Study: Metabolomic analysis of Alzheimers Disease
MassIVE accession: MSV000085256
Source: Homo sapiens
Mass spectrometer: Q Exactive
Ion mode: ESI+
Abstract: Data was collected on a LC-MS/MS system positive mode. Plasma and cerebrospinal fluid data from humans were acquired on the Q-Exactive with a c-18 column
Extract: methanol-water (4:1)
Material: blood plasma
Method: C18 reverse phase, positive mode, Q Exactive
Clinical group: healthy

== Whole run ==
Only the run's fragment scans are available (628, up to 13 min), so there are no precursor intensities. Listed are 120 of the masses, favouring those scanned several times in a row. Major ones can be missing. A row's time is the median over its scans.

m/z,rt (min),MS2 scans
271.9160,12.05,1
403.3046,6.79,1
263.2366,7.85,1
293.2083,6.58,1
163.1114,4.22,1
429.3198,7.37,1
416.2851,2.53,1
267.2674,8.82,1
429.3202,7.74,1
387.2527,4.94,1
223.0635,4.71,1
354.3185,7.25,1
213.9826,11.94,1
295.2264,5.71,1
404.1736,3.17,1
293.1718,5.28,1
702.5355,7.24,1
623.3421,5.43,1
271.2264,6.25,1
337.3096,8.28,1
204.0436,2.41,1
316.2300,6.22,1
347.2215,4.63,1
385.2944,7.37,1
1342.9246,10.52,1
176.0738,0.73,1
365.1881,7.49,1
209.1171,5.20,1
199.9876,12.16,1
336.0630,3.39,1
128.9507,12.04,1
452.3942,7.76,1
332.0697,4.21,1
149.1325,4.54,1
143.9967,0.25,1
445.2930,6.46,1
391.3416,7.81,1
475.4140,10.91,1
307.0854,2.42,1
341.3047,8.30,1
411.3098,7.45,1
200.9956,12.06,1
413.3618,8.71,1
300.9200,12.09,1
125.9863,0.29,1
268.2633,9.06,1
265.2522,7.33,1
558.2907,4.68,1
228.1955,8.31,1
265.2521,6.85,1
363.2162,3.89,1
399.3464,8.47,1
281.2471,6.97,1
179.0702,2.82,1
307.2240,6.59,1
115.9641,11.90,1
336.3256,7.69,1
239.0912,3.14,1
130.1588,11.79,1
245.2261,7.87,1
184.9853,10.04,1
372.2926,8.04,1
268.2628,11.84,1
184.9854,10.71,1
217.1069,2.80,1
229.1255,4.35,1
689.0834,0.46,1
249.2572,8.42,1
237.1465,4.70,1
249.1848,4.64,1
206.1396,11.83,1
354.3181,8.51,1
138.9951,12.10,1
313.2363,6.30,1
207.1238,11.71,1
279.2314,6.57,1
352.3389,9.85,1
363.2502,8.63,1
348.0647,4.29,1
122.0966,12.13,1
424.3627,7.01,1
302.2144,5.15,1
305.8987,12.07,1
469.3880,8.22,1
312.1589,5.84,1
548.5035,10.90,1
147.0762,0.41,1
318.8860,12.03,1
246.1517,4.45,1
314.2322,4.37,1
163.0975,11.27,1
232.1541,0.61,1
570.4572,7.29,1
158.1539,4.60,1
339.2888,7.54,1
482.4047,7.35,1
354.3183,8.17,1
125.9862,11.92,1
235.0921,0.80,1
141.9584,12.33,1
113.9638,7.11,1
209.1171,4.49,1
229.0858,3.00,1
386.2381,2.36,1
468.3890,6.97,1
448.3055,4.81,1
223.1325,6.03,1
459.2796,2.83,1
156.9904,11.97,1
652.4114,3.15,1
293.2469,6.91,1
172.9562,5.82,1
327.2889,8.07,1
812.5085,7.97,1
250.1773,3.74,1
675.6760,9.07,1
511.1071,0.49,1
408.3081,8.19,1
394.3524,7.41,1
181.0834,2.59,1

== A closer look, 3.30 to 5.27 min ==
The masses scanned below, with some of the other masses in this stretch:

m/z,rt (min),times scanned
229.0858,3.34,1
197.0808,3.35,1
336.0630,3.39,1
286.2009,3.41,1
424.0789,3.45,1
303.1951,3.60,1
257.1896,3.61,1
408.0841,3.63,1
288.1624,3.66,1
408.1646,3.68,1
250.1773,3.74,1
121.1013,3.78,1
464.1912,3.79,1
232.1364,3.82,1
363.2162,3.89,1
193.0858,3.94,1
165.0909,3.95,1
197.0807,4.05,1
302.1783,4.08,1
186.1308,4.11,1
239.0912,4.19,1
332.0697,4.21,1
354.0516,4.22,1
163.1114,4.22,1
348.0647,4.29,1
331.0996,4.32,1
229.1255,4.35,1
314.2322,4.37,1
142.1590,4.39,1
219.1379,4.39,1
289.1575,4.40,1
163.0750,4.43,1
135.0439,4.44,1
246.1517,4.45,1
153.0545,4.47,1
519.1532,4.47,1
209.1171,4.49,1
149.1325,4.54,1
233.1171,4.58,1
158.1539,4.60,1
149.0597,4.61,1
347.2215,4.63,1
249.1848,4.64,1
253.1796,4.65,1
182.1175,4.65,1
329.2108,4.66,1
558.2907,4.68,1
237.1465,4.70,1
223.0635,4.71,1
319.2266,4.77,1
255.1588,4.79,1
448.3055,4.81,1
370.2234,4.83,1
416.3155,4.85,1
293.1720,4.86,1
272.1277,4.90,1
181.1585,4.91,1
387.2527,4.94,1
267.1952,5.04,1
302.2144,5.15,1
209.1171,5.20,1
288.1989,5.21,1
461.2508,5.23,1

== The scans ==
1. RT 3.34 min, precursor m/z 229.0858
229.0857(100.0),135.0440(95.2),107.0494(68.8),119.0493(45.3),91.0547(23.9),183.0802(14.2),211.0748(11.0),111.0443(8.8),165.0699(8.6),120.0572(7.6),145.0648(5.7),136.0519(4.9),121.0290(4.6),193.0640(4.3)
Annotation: Likely O=C1C=C(C=Cc2ccc(O)cc2)C=C(O)C1 (C14H12O3, [M+H]+). Class: Stilbenes.
Peak assignments: 91.0547: C7H7+ benzyl/tropylium; 107.0494: C7H7O+; 111.0443: C6H7O2+ (*C1=CC(=O)CC(O)=C1); 119.0493: C8H7O+ (*C=Cc1ccc(O)cc1); 121.0290: C7H5O2+; 135.0440: C8H7O2+ (*C=CC1=CC(=O)CC(O)=C1); 145.0648: C10H9O+; 165.0699: C13H9+; 183.0802: C13H11O+; 229.0857: precursor
Possible structures for C14H12O3 [M+H]+ (probability): O=C1C=C(C=Cc2ccc(O)cc2)C=C(O)C1 (0.75); none of these (0.25)

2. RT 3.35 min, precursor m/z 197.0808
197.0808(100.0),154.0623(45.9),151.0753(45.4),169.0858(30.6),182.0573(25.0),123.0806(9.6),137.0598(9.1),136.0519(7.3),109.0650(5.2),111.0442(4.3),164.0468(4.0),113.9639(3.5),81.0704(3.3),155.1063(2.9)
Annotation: Ion C10H13O4+, likely [M+H]+ of C10H12O4; structure open.
Peak assignments: 81.0704: C6H9+; 109.0650: C7H9O+; 111.0442: C6H7O2+; 123.0806: C8H11O+; 136.0519: C8H8O2+•; 137.0598: C8H9O2+; 151.0753: C9H11O2+; 154.0623: C8H10O3+•; 169.0858: C9H13O3+; 182.0573: C9H10O4+•; 197.0808: precursor
Possible structures for C10H12O4 [M+H]+ (probability): 2,6-dimethoxy-3,5-dimethylcyclohexa-2,5-diene-1,4-dione, COC1=C(C)C(=O)C(C)=C(OC)C1=O (0.07); Aurantiogliocladin, COC1=C(OC)C(=O)C(C)=C(C)C1=O (0.05); 4,5-dimethoxy-3,6-dimethylcyclohexa-3,5-diene-1,2-dione, COC1=C(C)C(=O)C(=O)C(C)=C1OC (0.04); none of these (0.84)

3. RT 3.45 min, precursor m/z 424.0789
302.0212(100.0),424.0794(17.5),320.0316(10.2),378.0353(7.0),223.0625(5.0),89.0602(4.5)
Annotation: [M+H]+ of C19H18ClNO8; a weak lead is CCOC(=O)c1c(COCC(=O)O)nc(CO)c(C(=O)O)c1-c1ccccc1Cl or something close to it. Class: Benzene and substituted derivatives.
Peak assignments: 89.0602: C4H9O2+; 302.0212: C15H9ClNO4+; 424.0794: precursor
Possible structures for C19H18ClNO8 [M+H]+ (probability): CCOC(=O)c1c(COCC(=O)O)nc(CO)c(C(=O)O)c1-c1ccccc1Cl (0.27); CCOC(=O)c1c(COCC(=O)O)nc(C)c(C(=O)O)c1-c1c(O)cccc1Cl (in silico) (0.04); none of these (0.69)

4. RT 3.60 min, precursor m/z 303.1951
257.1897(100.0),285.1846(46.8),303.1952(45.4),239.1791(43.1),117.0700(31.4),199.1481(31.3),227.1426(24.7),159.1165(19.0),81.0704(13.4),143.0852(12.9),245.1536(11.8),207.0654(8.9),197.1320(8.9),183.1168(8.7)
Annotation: The ion is C19H27O3+.
Peak assignments: 81.0704: C6H9+; 117.0700: C9H9+; 143.0852: C11H11+; 159.1165: C12H15+; 183.1168: C14H15+; 197.1320: C15H17+; 199.1481: C15H19+; 227.1426: C16H19O+; 239.1791: C18H23+; 245.1536: C16H21O2+; 257.1897: C18H25O+; 303.1952: precursor

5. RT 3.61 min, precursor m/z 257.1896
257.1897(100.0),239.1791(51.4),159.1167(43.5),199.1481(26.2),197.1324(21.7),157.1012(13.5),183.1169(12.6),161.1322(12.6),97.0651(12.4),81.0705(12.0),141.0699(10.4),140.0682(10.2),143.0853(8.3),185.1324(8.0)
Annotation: The ion is C18H25O+.
Peak assignments: 81.0705: C6H9+; 97.0651: C6H9O+; 141.0699: C11H9+; 143.0853: C11H11+; 157.1012: C12H13+; 159.1167: C12H15+; 161.1322: C12H17+; 183.1169: C14H15+; 185.1324: C14H17+; 197.1324: C15H17+; 199.1481: C15H19+; 239.1791: C18H23+; 257.1897: precursor

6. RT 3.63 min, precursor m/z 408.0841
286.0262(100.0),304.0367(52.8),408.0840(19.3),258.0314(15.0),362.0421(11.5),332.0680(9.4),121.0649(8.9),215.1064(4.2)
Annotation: The ion is C19H19ClNO7+.

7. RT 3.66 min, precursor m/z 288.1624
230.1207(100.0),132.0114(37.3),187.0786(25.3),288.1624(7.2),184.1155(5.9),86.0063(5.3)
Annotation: Ion C14H26NO3S+, likely [M+H]+ of C14H25NO3S; structure open. Class: Carboxylic acids and derivatives.
Peak assignments: 86.0063: C3H4NS+; 132.0114: C4H6NO2S+; 184.1155: C10H18NS+; 187.0786: C9H15O2S+; 230.1207: C11H20NO2S+; 288.1624: precursor

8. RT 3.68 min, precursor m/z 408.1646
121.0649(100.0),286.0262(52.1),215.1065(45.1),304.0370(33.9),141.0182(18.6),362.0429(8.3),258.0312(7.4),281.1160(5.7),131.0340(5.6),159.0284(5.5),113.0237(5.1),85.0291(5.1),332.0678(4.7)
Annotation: Ion C20H26NO8+, likely [M+NH4]+ of C20H22O8; structure open. Class: Stilbenes.
Peak assignments: 85.0291: C4H5O2+; 113.0237: C5H5O3+; 121.0649: C8H9O+; 131.0340: C5H7O4+; 141.0182: C6H5O4+; 159.0284: C6H7O5+; 215.1065: C14H15O2+
Possible structures for C20H22O8 [M+NH4]+ (probability): O=C(O)C1OC(Oc2ccc(CCc3cccc(O)c3)cc2)C(O)C(O)C1O (in silico) (0.15); none of these (0.85)

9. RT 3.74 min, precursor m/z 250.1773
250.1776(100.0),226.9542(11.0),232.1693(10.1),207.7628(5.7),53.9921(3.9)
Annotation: Reads as inorganic or metal-containing ion. This scan alone may not settle the call.

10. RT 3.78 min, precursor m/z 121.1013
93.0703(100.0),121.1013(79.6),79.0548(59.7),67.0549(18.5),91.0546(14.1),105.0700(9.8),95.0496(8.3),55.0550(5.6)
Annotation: The ion is C9H13+.
Peak assignments: 55.0550: C4H7+; 67.0549: C5H7+; 79.0548: C6H7+; 91.0546: C7H7+; 93.0703: C7H9+; 105.0700: C8H9+; 121.1013: precursor
Possible structures for C9H14O [M+H-H2O]+ (probability): cyclonona-2,6-dien-1-ol, OC1C=CCCC=CCC1 (0.05); nona-3,5,7-trien-2-ol, CC=CC=CC=CC(C)O (0.03); none of these (0.92)

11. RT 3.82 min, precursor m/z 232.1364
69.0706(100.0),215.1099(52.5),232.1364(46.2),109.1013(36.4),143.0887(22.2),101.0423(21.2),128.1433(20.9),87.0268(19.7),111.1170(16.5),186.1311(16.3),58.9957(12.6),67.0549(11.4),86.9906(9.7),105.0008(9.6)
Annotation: Ion C11H22NO2S+, likely [M+H]+ of C11H21NO2S; structure open. Class: Carboxylic acids and derivatives.
Peak assignments: 58.9957: C2H3S+; 67.0549: C5H7+; 69.0706: C5H9+; 86.9906: C3H3OS+; 87.0268: C4H7S+; 101.0423: C5H9S+; 105.0008: C3H5O2S+; 109.1013: C8H13+; 111.1170: C8H15+; 128.1433: C8H18N+; 143.0887: C8H15S+; 186.1311: C10H20NS+; 215.1099: C11H19O2S+; 232.1364: precursor
Possible structures for C11H21NO2S [M+H]+ (probability): 2-heptan-3-yl-1,3-thiazolidine-4-carboxylic acid, CCCCC(CC)C1NC(C(=O)O)CS1 (0.29); 2-heptyl-1,3-thiazolidine-4-carboxylic acid, CCCCCCCC1NC(C(=O)O)CS1 (0.18); CCCCCC(C)C1NC(C(=O)O)CS1 (in silico) (0.03); none of these (0.50)

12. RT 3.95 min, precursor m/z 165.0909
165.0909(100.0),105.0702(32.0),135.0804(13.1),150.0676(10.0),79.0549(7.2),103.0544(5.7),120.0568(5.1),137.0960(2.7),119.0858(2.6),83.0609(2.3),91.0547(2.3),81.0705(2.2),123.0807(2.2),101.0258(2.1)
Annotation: The ion is C10H13O2+. Possibly formed in the source.
Peak assignments: 79.0549: C6H7+; 81.0705: C6H9+; 91.0547: C7H7+; 103.0544: C8H7+; 105.0702: C8H9+; 119.0858: C9H11+; 120.0568: C8H8O+•; 123.0807: C8H11O+; 135.0804: C9H11O+; 137.0960: C9H13O+; 150.0676: C9H10O2+•; 165.0909: precursor

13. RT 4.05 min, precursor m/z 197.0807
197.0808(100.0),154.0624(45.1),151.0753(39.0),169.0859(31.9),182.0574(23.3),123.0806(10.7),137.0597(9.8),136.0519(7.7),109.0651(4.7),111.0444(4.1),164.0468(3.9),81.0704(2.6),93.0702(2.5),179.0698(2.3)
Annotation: Ion C10H13O4+, likely [M+H]+ of C10H12O4; structure open.
Peak assignments: 81.0704: C6H9+; 93.0702: C7H9+; 109.0651: C7H9O+; 111.0444: C6H7O2+; 123.0806: C8H11O+; 136.0519: C8H8O2+•; 137.0597: C8H9O2+; 151.0753: C9H11O2+; 154.0624: C8H10O3+•; 169.0859: C9H13O3+; 179.0698: C10H11O3+; 182.0574: C9H10O4+•; 197.0808: precursor
Possible structures for C10H12O4 [M+H]+ (probability): 2,6-dimethoxy-3,5-dimethylcyclohexa-2,5-diene-1,4-dione, COC1=C(C)C(=O)C(C)=C(OC)C1=O (0.07); Aurantiogliocladin, COC1=C(OC)C(=O)C(C)=C(C)C1=O (0.05); 4,5-dimethoxy-3,6-dimethylcyclohexa-3,5-diene-1,2-dione, COC1=C(C)C(=O)C(=O)C(C)=C1OC (0.04); none of these (0.84)

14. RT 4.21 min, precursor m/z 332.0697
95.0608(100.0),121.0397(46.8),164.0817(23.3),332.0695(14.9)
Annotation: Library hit: Piroxicam; C15H13N3O4S; [M+H]+; CN1C(C(O)=Nc2ccccn2)=C(O)c2ccccc2S1(=O)=O. The isomer COC(=O)Nc1nc2ccc(S(=O)(=O)c3ccccc3)cc2[nH]1 fits about as well. Compound class: Benzothiazines.
Peak assignments: 95.0608: C5H7N2+; 121.0397: C6H5N2O+; 164.0817: C8H10N3O+; 332.0695: precursor

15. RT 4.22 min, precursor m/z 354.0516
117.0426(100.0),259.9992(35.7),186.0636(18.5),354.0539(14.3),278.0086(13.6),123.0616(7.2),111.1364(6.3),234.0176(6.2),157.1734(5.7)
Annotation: Appears at about the same time as scan 14, and the two masses fit one molecule, C15H13N3O4S, as [M+H]+ there and [M+Na]+ here. Piroxicam, CN1C(C(=O)Nc2ccccn2)=C(O)c2ccccc2S1(=O)=O; C15H13N3O4S, [M+Na]+. No standard was run.
Peak assignments: 117.0426: C5H6N2Na+; 186.0636: C8H9N3NaO+; 259.9992: C10H7NNaO4S+; 354.0539: precursor
Possible structures for C15H13N3O4S [M+Na]+ (probability): Piroxicam, CN1C(C(=O)Nc2ccccn2)=C(O)c2ccccc2S1(=O)=O (0.92); none of these (0.08)

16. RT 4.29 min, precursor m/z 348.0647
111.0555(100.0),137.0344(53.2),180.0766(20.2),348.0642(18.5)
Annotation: [M+H]+ of C15H13N3O5S; best candidate, uncertain: 5'-Hydroxypiroxicam, CN1C(C(=O)Nc2ccc(O)cn2)=C(O)c2ccccc2S1(=O)=O. Class: Benzothiazines.
Peak assignments: 111.0555: C5H7N2O+; 137.0344: C6H5N2O2+; 180.0766: C8H10N3O2+; 348.0642: precursor
Possible structures for C15H13N3O5S [M+H]+ (probability): 5'-Hydroxypiroxicam, CN1C(C(=O)Nc2ccc(O)cn2)=C(O)c2ccccc2S1(=O)=O (0.56); CN1C(C(=O)Nc2ncccc2O)=C(O)c2ccccc2S1(=O)=O (0.19); CN1C(C(=O)N=c2ccccn2O)=C(O)c2ccccc2S1(=O)=O (0.06); CN1C(C(=O)Nc2cc(=O)cc[nH]2)=C(O)c2ccccc2S1(=O)=O (0.04); none of these (0.15)

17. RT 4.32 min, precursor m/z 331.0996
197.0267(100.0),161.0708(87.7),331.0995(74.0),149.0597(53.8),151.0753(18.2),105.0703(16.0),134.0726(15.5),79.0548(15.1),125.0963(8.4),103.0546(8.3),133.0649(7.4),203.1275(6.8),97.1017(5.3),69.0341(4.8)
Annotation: 4,4'-Sulfonylbis[2-(prop-2-en-1-yl)phenol], C=CCc1cc(S(=O)(=O)c2ccc(O)c(CC=C)c2)ccc1O or a close isomer (C18H18O4S, [M+H]+). Class: Benzene and substituted derivatives.
Peak assignments: 69.0341: C4H5O+; 79.0548: C6H7+; 97.1017: C7H13+; 103.0546: C8H7+; 105.0703: C8H9+; 125.0963: C8H13O+; 133.0649: C9H9O+; 134.0726: C9H10O+•; 149.0597: C9H9O2+; 151.0753: C9H11O2+; 197.0267: C9H9O3S+; 331.0995: precursor
Possible structures for C18H18O4S [M+H]+ (probability): 4,4'-Sulfonylbis[2-(prop-2-en-1-yl)phenol], C=CCc1cc(S(=O)(=O)c2ccc(O)c(CC=C)c2)ccc1O (0.38); 1-prop-2-enoxy-4-(4-prop-2-enoxyphenyl)sulfonylbenzene, C=CCOc1ccc(S(=O)(=O)c2ccc(OCC=C)cc2)cc1 (0.12); none of these (0.50)

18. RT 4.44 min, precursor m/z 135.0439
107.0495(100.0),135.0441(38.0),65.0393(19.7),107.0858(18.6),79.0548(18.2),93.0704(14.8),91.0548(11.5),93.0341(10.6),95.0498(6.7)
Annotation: The ion is C8H7O2+.
Peak assignments: 65.0393: C5H5+; 79.0548: C6H7+; 91.0548: C7H7+; 93.0341: C6H5O+; 107.0495: C7H7O+; 135.0441: precursor

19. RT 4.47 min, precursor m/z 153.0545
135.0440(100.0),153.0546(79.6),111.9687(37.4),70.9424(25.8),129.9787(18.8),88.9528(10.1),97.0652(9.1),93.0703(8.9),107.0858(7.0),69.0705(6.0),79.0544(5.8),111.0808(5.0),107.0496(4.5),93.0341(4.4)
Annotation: Ion C8H9O3+, likely [M+H]+ of C8H8O3; structure open.
Peak assignments: 69.0705: C5H9+; 79.0544: C6H7+; 93.0341: C6H5O+; 97.0652: C6H9O+; 107.0496: C7H7O+; 135.0440: C8H7O2+; 153.0546: precursor
Possible structures for C8H8O3 [M+H]+ (probability): 2',3'-Dihydroxyacetophenone, CC(=O)c1cccc(O)c1O (0.05); 5-Methylsalicylic acid, Cc1ccc(O)c(C(=O)O)c1 (0.04); 4-Methylsalicylic acid, Cc1ccc(C(=O)O)c(O)c1 (0.04); none of these (0.87)

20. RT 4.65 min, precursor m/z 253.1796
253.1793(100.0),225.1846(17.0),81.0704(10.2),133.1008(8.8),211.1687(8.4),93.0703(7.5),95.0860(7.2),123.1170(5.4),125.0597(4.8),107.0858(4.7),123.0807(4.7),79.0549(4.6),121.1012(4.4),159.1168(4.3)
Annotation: The ion is C15H25O3+.
Peak assignments: 79.0549: C6H7+; 81.0704: C6H9+; 93.0703: C7H9+; 95.0860: C7H11+; 107.0858: C8H11+; 121.1012: C9H13+; 123.0807: C8H11O+; 123.1170: C9H15+; 125.0597: C7H9O2+; 133.1008: C10H13+; 159.1168: C12H15+; 225.1846: C14H25O2+; 253.1793: precursor

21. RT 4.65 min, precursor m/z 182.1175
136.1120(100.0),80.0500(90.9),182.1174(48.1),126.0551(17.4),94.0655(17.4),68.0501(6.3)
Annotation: Ion C10H16NO2+, likely [M+H]+ of C10H15NO2; structure open. Class: Carboxylic acids and derivatives.
Peak assignments: 68.0501: C4H6N+; 80.0500: C5H6N+; 94.0655: C6H8N+; 126.0551: C6H8NO2+; 136.1120: C9H14N+; 182.1174: precursor
Possible structures for C10H15NO2 [M+H]+ (probability): 4-methyl-2-(1h-pyrrol-1-yl)pentanoic acid, CC(C)CC(C(=O)O)n1cccc1 (0.24); 3-methyl-2-pyrrol-1-ylpentanoic acid, CCC(C)C(C(=O)O)n1cccc1 (0.06); none of these (0.70)

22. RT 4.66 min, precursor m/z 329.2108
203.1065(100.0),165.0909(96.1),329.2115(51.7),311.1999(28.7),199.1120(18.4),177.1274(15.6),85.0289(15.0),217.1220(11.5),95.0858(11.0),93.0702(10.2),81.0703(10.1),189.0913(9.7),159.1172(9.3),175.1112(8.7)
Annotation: The ion is C21H29O3+.
Peak assignments: 81.0703: C6H9+; 85.0289: C4H5O2+; 93.0702: C7H9+; 95.0858: C7H11+; 159.1172: C12H15+; 165.0909: C10H13O2+; 175.1112: C12H15O+; 177.1274: C12H17O+; 189.0913: C12H13O2+; 199.1120: C14H15O+; 203.1065: C13H15O2+; 217.1220: C14H17O2+; 329.2115: precursor
Possible structures for C21H30O4 [M+H-H2O]+ (probability): 7'-carboxy-alpha-tocotrienol, CC(=CCCC1(C)CCc2c(C)c(O)c(C)c(C)c2O1)CCC(=O)O (0.24); CCOC(=O)C(C)=CCCC1(C)CCc2c(C)c(O)c(C)c(C)c2O1 (0.07); none of these (0.69)

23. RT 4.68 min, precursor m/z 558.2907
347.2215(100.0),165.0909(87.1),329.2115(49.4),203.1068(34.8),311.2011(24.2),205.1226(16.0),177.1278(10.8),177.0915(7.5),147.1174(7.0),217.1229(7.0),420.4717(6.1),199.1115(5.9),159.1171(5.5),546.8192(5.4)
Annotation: Ion C27H44NO11+, likely [M+NH4]+ of C27H40O11; structure open.
Peak assignments: 147.1174: C11H15+; 159.1171: C12H15+; 165.0909: C10H13O2+; 177.0915: C11H13O2+; 177.1278: C12H17O+; 199.1115: C14H15O+; 203.1068: C13H15O2+; 205.1226: C13H17O2+; 217.1229: C14H17O2+; 329.2115: C21H29O3+; 347.2215: C21H31O4+

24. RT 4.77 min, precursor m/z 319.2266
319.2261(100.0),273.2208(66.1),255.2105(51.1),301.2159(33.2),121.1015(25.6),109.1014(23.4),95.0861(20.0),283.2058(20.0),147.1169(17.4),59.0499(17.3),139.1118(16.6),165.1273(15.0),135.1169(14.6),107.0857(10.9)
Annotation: Ion C20H31O3+, likely [M+H]+ of C20H30O3; structure open. Class: Prenol lipids.
Peak assignments: 59.0499: C3H7O+; 95.0861: C7H11+; 107.0857: C8H11+; 109.1014: C8H13+; 121.1015: C9H13+; 135.1169: C10H15+; 139.1118: C9H15O+; 147.1169: C11H15+; 165.1273: C11H17O+; 255.2105: C19H27+; 283.2058: C20H27O+; 319.2261: precursor
Possible structures (probability): Isosteviol, CC12CCC3C(CCC4C(C)(C(=O)O)CCCC34C)(CC1=O)C2 as [M+H]+ (0.23); Steviol, C=C1CC23CCC4C(C)(C(=O)O)CCCC4(C)C2CCC1(O)C3 as [M+H]+ (0.12); C=C1CCC2C(C)(C(=O)O)CCCC2(C)C1CCC(=CCO)CO as [M+H-H2O]+ (0.08); none of these (0.57)

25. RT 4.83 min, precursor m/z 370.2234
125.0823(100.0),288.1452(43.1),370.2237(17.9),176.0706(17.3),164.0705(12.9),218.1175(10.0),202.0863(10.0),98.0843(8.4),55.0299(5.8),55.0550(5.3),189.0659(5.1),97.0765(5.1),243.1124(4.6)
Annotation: [M+H]+ of Cilostazol (C20H27N5O2); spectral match. O=C1CCc2cc(OCCCCc3nnnn3C3CCCCC3)ccc2N1.
Peak assignments: 55.0299: C2H3N2+; 55.0550: C4H7+; 97.0765: C5H9N2+; 125.0823: C5H9N4+; 164.0705: C9H10NO2+ (*Oc1ccc2c(c1)CCC(=O)N2); 176.0706: C10H10NO2+ (*COc1ccc2c(c1)CCC(=O)N2); 189.0659: C10H9N2O2+; 202.0863: C12H12NO2+; 218.1175: C13H16NO2+ (*CCCCOc1ccc2c(c1)CCC(=O)N2); 288.1452: C14H18N5O2+ (*n1nnnc1CCCCOc1ccc2c(c1)CCC(=O)N2); 370.2237: precursor

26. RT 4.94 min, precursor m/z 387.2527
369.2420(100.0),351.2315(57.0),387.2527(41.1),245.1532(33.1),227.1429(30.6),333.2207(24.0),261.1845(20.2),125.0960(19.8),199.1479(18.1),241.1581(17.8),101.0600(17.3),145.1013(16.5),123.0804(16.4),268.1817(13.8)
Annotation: The ion is C24H35O4+. Class: Steroids and steroid derivatives.
Peak assignments: 101.0600: C5H9O2+; 123.0804: C8H11O+; 125.0960: C8H13O+; 145.1013: C11H13+; 199.1479: C15H19+; 227.1429: C16H19O+; 245.1532: C16H21O2+; 261.1845: C17H25O2+; 387.2527: precursor
Possible structures (probability): 12alpha-hydroxy-3-oxochola-4,6-dien-24-oate, CC(CCC(=O)O)C1CCC2C3C=CC4=CC(=O)CCC4(C)C3CC(O)C12C as [M+H]+ (0.21); 7alpha,12alpha-dihydroxy-3-oxochol-4-en-24-oate, CC(CCC(=O)O)C1CCC2C3C(O)CC4=CC(=O)CCC4(C)C3CC(O)C12C as [M+H-H2O]+ (0.03); none of these (0.76)

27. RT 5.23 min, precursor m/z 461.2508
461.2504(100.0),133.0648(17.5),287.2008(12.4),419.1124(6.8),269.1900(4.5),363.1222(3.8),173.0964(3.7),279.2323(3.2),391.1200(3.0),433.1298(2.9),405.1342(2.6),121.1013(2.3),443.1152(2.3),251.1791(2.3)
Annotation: Tentative composition C24H38NaO7+. Another ion of the same compound would help confirm this.
Peak assignments: 121.1013: C9H13+; 133.0648: C9H9O+; 173.0964: C12H13O+; 251.1791: C19H23+; 269.1900: C19H25O+; 279.2323: C18H31O2+; 287.2008: C19H27O2+; 461.2504: precursor

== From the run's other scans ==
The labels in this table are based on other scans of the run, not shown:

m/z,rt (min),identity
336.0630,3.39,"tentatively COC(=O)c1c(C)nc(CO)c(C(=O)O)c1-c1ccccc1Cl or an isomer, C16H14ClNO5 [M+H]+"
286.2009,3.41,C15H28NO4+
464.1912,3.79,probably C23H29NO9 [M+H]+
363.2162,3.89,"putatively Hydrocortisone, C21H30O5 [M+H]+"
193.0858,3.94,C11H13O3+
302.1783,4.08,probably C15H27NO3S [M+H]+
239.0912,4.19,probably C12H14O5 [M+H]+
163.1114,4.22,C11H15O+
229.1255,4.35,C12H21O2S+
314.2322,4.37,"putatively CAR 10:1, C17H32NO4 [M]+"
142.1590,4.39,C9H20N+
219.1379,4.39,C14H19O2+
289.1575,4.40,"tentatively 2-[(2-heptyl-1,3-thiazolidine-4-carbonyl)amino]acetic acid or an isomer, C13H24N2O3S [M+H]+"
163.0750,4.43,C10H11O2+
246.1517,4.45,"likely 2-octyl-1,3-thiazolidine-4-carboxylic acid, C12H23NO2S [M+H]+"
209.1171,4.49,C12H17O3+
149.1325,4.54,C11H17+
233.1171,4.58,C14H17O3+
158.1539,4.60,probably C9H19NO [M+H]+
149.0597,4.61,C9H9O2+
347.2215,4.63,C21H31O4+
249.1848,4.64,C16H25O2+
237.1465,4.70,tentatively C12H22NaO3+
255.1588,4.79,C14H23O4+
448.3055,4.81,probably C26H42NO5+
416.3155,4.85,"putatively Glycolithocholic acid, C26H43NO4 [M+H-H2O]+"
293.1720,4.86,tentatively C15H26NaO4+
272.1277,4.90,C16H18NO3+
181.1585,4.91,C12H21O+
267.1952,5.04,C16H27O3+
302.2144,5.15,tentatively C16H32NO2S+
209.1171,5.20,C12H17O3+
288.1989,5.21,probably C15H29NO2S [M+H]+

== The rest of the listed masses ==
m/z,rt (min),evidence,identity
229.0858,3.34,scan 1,"likely O=C1C=C(C=Cc2ccc(O)cc2)C=C(O)C1, C14H12O3 [M+H]+"
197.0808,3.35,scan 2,probably C10H12O4 [M+H]+
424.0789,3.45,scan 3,"tentatively CCOC(=O)c1c(COCC(=O)O)nc(CO)c(C(=O)O)c1-c1ccccc1Cl or an isomer, C19H18ClNO8 [M+H]+"
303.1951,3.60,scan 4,C19H27O3+
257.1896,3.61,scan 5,C18H25O+
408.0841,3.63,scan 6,probably C19H19ClNO7+
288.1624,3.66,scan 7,probably C14H25NO3S [M+H]+
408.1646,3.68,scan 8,probably C20H22O8 [M+NH4]+
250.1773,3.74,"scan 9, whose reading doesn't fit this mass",no label
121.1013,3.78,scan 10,C9H13+
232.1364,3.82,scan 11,probably C11H21NO2S [M+H]+
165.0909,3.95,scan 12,C10H13O2+
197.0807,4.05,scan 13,probably C10H12O4 [M+H]+
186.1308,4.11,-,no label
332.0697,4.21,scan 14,"putatively Piroxicam or an isomer, C15H13N3O4S [M+H]+"
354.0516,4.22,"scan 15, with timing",probably [M+Na]+ of the molecule that gives 332.0697 (putatively Piroxicam or an isomer)
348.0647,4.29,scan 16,"tentatively 5'-Hydroxypiroxicam, C15H13N3O5S [M+H]+"
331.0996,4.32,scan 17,"4,4'-Sulfonylbis[2-(prop-2-en-1-yl)phenol] or an isomer, C18H18O4S [M+H]+, usually a lab contaminant"
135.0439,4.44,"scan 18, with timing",probably [M+H-H2O]+ of the molecule that gives 153.0545 (C8H8O3)
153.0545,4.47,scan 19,probably C8H8O3 [M+H]+
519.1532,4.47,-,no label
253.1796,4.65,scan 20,C15H25O3+
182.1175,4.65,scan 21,probably C10H15NO2 [M+H]+
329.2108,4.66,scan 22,C21H29O3+
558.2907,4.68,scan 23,probably C27H40O11 [M+NH4]+
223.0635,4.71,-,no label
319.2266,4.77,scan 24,probably C20H30O3 [M+H]+
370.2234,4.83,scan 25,"putatively Cilostazol, C20H27N5O2 [M+H]+"
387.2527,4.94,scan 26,C24H35O4+
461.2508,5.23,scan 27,tentatively C24H38NaO7+

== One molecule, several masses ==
- At 4.21 min, 2 masses probably come from one molecule, putatively Piroxicam or an isomer (C15H13N3O4S): 332.0697 [M+H]+ and 354.0516 [M+Na]+.
- At 4.47 min, 2 masses probably come from one molecule, C8H8O3: 153.0545 [M+H]+ and 135.0439 [M+H-H2O]+.